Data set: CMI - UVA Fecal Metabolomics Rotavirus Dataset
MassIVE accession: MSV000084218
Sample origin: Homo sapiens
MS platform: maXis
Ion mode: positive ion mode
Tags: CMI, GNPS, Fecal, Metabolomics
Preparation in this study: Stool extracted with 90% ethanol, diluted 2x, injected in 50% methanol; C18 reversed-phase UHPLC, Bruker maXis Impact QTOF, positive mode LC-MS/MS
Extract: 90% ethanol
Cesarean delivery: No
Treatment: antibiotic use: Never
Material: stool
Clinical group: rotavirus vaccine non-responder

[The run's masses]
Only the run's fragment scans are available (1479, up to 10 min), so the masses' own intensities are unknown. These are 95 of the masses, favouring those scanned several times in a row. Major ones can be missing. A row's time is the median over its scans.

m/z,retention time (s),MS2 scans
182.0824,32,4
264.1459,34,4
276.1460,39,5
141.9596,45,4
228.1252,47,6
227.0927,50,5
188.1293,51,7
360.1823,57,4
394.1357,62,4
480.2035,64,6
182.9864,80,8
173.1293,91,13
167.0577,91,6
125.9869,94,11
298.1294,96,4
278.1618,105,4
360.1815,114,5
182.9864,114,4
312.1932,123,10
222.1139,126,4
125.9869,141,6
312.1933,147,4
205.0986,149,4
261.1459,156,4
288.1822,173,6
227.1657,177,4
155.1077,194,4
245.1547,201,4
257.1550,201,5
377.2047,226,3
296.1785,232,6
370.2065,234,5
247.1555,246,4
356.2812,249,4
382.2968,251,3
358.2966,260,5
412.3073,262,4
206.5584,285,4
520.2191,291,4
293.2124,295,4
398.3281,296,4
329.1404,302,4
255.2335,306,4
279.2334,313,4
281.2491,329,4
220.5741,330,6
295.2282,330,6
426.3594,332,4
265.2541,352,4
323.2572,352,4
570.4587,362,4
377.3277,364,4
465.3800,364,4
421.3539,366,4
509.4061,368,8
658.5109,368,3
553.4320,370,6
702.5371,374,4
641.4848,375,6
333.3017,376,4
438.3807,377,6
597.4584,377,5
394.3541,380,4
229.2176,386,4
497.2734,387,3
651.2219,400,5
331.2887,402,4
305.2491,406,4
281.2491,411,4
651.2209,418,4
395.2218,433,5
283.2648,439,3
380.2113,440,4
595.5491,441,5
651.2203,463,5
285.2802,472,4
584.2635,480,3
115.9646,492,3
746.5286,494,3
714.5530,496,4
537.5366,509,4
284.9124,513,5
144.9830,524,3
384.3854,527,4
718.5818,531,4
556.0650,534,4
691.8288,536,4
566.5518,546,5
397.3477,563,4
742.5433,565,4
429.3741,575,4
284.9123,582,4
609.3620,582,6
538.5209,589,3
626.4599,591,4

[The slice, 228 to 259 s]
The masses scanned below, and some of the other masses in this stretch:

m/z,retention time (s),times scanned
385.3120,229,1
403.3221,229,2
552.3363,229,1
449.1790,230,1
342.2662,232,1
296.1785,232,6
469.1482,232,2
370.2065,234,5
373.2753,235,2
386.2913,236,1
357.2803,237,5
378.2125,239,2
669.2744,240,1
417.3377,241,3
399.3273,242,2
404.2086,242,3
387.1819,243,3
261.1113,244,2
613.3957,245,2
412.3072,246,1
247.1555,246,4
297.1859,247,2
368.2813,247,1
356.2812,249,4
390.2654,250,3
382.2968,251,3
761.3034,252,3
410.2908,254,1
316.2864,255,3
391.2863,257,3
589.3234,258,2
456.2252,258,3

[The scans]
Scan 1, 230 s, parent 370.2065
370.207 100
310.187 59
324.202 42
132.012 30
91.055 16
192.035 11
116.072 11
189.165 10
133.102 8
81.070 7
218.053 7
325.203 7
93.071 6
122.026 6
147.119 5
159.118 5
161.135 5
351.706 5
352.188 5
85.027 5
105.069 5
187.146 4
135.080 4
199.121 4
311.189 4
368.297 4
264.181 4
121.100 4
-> Ion formula probably C19H32NO4S+.
Fragment ions: 81.070 C6H9+; 91.055 C7H7+; 93.071 C7H9+; 132.012 C4H6NO2S+; 133.102 C10H13+; 135.080 C9H11O+; 159.118 C12H15+; 189.165 C14H21+ (loss of C5H11NO4S); 310.187 C17H28NO2S+ (loss of C2H4O2); 324.202 C18H30NO2S+ (loss of CH2O2); 370.207 C19H32NO4S+ (precursor)

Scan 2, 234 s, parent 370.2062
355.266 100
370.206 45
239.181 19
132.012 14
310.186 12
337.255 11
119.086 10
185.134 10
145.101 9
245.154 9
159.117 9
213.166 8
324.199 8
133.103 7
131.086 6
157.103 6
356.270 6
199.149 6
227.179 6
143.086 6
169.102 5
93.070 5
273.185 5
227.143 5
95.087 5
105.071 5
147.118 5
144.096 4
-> Ion formula probably C19H32NO4S+. Much of the strong signal is not assigned to this ion.

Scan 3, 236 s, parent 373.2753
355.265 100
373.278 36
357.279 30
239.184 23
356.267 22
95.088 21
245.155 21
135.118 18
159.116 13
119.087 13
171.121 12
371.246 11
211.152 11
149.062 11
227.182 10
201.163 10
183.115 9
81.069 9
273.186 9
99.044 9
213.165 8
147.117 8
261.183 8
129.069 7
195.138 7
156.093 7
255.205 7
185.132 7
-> The ion is C24H37O3+.

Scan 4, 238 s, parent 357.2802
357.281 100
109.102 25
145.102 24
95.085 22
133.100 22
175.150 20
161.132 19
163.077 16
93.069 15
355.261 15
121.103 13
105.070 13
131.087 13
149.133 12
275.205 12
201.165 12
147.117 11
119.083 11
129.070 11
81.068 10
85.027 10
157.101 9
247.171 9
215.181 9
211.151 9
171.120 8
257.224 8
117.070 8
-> The ion is C24H37O2+.

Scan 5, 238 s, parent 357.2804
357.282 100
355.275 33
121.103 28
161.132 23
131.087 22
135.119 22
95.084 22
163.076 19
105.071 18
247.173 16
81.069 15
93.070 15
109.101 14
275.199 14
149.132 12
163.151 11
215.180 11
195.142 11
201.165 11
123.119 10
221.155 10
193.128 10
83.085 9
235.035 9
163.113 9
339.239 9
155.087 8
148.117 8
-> The ion is C24H37O2+.

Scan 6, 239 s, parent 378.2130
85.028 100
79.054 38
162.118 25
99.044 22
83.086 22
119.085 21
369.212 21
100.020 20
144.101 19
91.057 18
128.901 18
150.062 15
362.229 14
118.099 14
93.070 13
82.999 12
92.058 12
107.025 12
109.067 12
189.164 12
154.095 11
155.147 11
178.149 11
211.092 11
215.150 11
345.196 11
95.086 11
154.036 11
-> Low-mass fragments fit 118.099 C4H12N3O+, 95.086 C7H11+, 93.070 C7H9+, 85.028 C4H5O2+, 83.086 C6H11+, 79.054 C6H7+. Formula: undetermined. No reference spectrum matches.

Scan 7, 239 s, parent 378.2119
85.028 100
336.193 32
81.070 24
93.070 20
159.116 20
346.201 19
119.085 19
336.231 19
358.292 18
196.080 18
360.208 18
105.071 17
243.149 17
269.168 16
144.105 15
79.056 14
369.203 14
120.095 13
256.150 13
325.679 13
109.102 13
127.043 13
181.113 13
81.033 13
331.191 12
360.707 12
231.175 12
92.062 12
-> Low-mass fragments fit 119.085 C9H11+, 109.102 C8H13+, 105.071 C8H9+, 93.070 C7H9+, 85.028 C4H5O2+, 81.070 C6H9+. Formula: undetermined. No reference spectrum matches.

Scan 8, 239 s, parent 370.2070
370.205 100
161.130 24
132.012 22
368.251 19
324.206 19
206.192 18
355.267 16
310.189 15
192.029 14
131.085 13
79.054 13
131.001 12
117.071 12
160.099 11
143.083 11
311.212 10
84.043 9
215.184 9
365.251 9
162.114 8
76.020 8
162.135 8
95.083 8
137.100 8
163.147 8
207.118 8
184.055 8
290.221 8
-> Ion formula probably C19H32NO4S+. This scan alone may not settle the call.

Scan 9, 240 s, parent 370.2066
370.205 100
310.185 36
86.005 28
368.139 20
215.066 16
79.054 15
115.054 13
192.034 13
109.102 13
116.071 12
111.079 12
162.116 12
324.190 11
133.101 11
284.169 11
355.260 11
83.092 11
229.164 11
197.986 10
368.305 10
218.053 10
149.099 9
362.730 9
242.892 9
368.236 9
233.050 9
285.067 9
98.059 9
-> Ion formula probably C19H32NO4S+. This scan alone may not settle the call.

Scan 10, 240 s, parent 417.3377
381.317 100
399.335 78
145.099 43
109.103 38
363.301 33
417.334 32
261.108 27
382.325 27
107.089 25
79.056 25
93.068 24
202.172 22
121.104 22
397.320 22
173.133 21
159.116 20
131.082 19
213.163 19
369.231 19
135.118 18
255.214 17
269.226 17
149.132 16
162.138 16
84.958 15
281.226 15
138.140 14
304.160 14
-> The ion is C27H45O3+. Much of the strong signal is not assigned to this ion.

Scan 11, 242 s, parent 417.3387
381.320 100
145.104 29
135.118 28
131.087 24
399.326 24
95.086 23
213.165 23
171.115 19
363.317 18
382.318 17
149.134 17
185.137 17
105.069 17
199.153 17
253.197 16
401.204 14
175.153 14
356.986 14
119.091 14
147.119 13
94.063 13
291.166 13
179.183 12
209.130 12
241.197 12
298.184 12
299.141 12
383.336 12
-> The ion is C27H45O3+. Much of the strong signal is not assigned to this ion.

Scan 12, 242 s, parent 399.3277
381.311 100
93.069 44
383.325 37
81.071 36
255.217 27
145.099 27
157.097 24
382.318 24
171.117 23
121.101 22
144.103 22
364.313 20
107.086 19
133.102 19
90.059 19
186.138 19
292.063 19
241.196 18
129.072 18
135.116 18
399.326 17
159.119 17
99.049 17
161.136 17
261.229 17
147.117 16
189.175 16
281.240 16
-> Ion formula probably C27H43O2+. Much of the strong signal is not assigned to this ion.

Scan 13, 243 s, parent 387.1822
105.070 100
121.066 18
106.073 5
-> Tentatively Cc1ccc(C2OC3COC(c4ccc(C)cc4)OC3C(C(O)CO)O2)cc1 (C22H26O6, [M+H]+).
Structure candidates for C22H26O6 [M+H]+, most likely first: Cc1ccc(C2OC3COC(c4ccc(C)cc4)OC3C(C(O)CO)O2)cc1, p=0.51; Cc1ccc(C2OCC(C3OC(c4ccc(C)cc4)OC3C(O)CO)O2)cc1, p=0.05; Cc1ccc(C2OCC(C(O)C(O)C3COC(c4ccc(C)cc4)O3)O2)cc1, p=0.04; something else, p=0.40
Fragment ions: 105.070 C8H9+; 121.066 C8H9O+

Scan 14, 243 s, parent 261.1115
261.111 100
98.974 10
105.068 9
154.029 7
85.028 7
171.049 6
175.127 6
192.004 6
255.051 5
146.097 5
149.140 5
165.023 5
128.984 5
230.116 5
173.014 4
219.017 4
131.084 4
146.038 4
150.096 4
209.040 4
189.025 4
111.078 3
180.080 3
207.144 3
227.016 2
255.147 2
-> Ion formula probably C13H18NaO4+. This scan alone may not settle the call.

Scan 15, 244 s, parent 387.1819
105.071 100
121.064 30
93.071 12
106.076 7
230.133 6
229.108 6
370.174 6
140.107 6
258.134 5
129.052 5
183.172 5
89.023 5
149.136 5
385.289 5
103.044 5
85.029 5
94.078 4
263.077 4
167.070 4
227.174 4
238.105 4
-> Likely Cc1ccc(C2OC3COC(c4ccc(C)cc4)OC3C(C(O)CO)O2)cc1 (C22H26O6, [M+H]+).
Structure candidates for C22H26O6 [M+H]+, most likely first: Cc1ccc(C2OC3COC(c4ccc(C)cc4)OC3C(C(O)CO)O2)cc1, p=0.71; something else, p=0.29
Fragment ions: 85.029 C4H5O2+; 89.023 C3H5O3+; 93.071 C7H9+; 105.071 C8H9+; 167.070 C9H11O3+; 229.108 C11H17O5+ (loss of C11H10O)

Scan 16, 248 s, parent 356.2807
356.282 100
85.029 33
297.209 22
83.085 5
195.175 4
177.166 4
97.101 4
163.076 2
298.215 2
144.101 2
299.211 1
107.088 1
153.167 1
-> The ion is C20H38NO4+. Likely class: Fatty Acyls.
Fragment ions: 83.085 C6H11+; 85.029 C4H5O2+; 97.101 C7H13+; 163.076 C10H11O2+; 177.166 C13H21+ (loss of C7H17NO4); 195.175 C13H23O+ (loss of C7H15NO3); 297.209 C17H29O4+ (loss of C3H9N); 356.282 C20H38NO4+ (precursor)

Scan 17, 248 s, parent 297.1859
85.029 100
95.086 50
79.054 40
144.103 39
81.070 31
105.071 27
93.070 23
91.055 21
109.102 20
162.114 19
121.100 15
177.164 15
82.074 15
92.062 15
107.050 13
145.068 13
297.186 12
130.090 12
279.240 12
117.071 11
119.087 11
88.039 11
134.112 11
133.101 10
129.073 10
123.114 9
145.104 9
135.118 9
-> The ion is C20H25O2+.
Fragment ions: 81.070 C6H9+; 85.029 C4H5O2+; 91.055 C7H7+; 92.062 C7H8+•; 93.070 C7H9+; 95.086 C7H11+; 105.071 C8H9+ (loss of C12H16O2); 107.050 C7H7O+ (loss of C13H18O); 109.102 C8H13+ (loss of C12H12O2); 117.071 C9H9+ (loss of C11H16O2); 133.101 C10H13+ (loss of C10H12O2); 135.118 C10H15+ (loss of C10H10O2); 177.164 C13H21+ (loss of C7H4O2); 297.186 C20H25O2+ (precursor)

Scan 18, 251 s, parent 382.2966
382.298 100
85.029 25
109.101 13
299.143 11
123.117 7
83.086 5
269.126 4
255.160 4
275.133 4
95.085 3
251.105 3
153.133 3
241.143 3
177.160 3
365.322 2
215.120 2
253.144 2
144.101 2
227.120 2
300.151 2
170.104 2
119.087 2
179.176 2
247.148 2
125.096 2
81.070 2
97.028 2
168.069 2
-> The ion is C22H40NO4+.
Fragment ions: 81.070 C6H9+; 83.086 C6H11+; 85.029 C4H5O2+; 95.085 C7H11+; 97.028 C5H5O2+; 109.101 C8H13+; 123.117 C9H15+; 125.096 C8H13O+; 253.144 C14H21O4+ (loss of C8H19N); 255.160 C14H23O4+ (loss of C8H17N); 382.298 C22H40NO4+ (precursor)

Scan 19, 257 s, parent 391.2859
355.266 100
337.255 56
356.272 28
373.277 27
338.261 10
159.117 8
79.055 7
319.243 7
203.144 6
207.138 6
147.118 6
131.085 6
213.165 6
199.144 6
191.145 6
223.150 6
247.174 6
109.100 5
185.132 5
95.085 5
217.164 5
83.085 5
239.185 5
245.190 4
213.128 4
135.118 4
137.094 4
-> C24H38O4, [M+H]+: 3a,7k-chenodeoxy-cholic-acid or an isomer (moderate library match). CC(CCC(=O)O)C1CCC2C3C(=O)CC4CC(O)CCC4(C)C3CCC12C.
Fragment ions: 95.085 C7H11+; 159.117 C12H15+; 191.145 C13H19O+; 207.138 C13H19O2+ (loss of C11H20O2); 213.165 C16H21+ (loss of C8H18O4); 319.243 C24H31+; 337.255 C24H33O+ (loss of 3 H2O); 355.266 C24H35O2+ (loss of 2 H2O); 356.272 C24H36O2+•; 373.277 C24H37O3+ (loss of H2O)

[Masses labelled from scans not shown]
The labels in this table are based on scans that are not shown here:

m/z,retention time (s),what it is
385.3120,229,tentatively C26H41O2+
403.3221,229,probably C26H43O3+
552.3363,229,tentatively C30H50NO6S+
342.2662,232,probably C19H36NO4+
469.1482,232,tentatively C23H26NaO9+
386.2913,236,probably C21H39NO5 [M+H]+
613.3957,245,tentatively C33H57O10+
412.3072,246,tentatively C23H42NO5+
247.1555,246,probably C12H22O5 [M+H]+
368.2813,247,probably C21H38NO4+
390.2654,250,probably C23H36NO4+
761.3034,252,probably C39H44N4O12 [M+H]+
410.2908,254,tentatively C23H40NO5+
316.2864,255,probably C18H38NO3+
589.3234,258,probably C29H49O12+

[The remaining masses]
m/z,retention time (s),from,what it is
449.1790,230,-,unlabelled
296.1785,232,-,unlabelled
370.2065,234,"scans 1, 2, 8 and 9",tentatively C19H32NO4S+
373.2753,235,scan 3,probably C24H37O3+
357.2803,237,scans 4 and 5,probably C24H37O2+
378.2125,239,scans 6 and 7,unlabelled
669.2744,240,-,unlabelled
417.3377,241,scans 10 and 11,probably C27H45O3+ (the spectrum may be mixed)
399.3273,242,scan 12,tentatively C27H43O2+ (the spectrum may be mixed)
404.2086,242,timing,probably [M+NH4]+ of the molecule that gives 387.1819 (C22H26O6)
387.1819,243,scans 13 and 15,"likely Cc1ccc(C2OC3COC(c4ccc(C)cc4)OC3C(C(O)CO)O2)cc1, C22H26O6 [M+H]+"
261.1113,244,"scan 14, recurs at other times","tentatively C13H18NaO4+ (perhaps background, or a peak's tail)"
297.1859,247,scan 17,C20H25O2+
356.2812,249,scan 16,C20H38NO4+
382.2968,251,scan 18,C22H40NO4+
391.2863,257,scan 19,"tentatively 3a,7k-chenodeoxy-cholic-acid or an isomer, C24H38O4 [M+H]+"
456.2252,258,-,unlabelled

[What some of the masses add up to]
- At 243 s, 2 masses probably come from one molecule, likely Cc1ccc(C2OC3COC(c4ccc(C)cc4)OC3C(C(O)CO)O2)cc1 (C22H26O6): 387.1819 [M+H]+ and 404.2086 [M+NH4]+.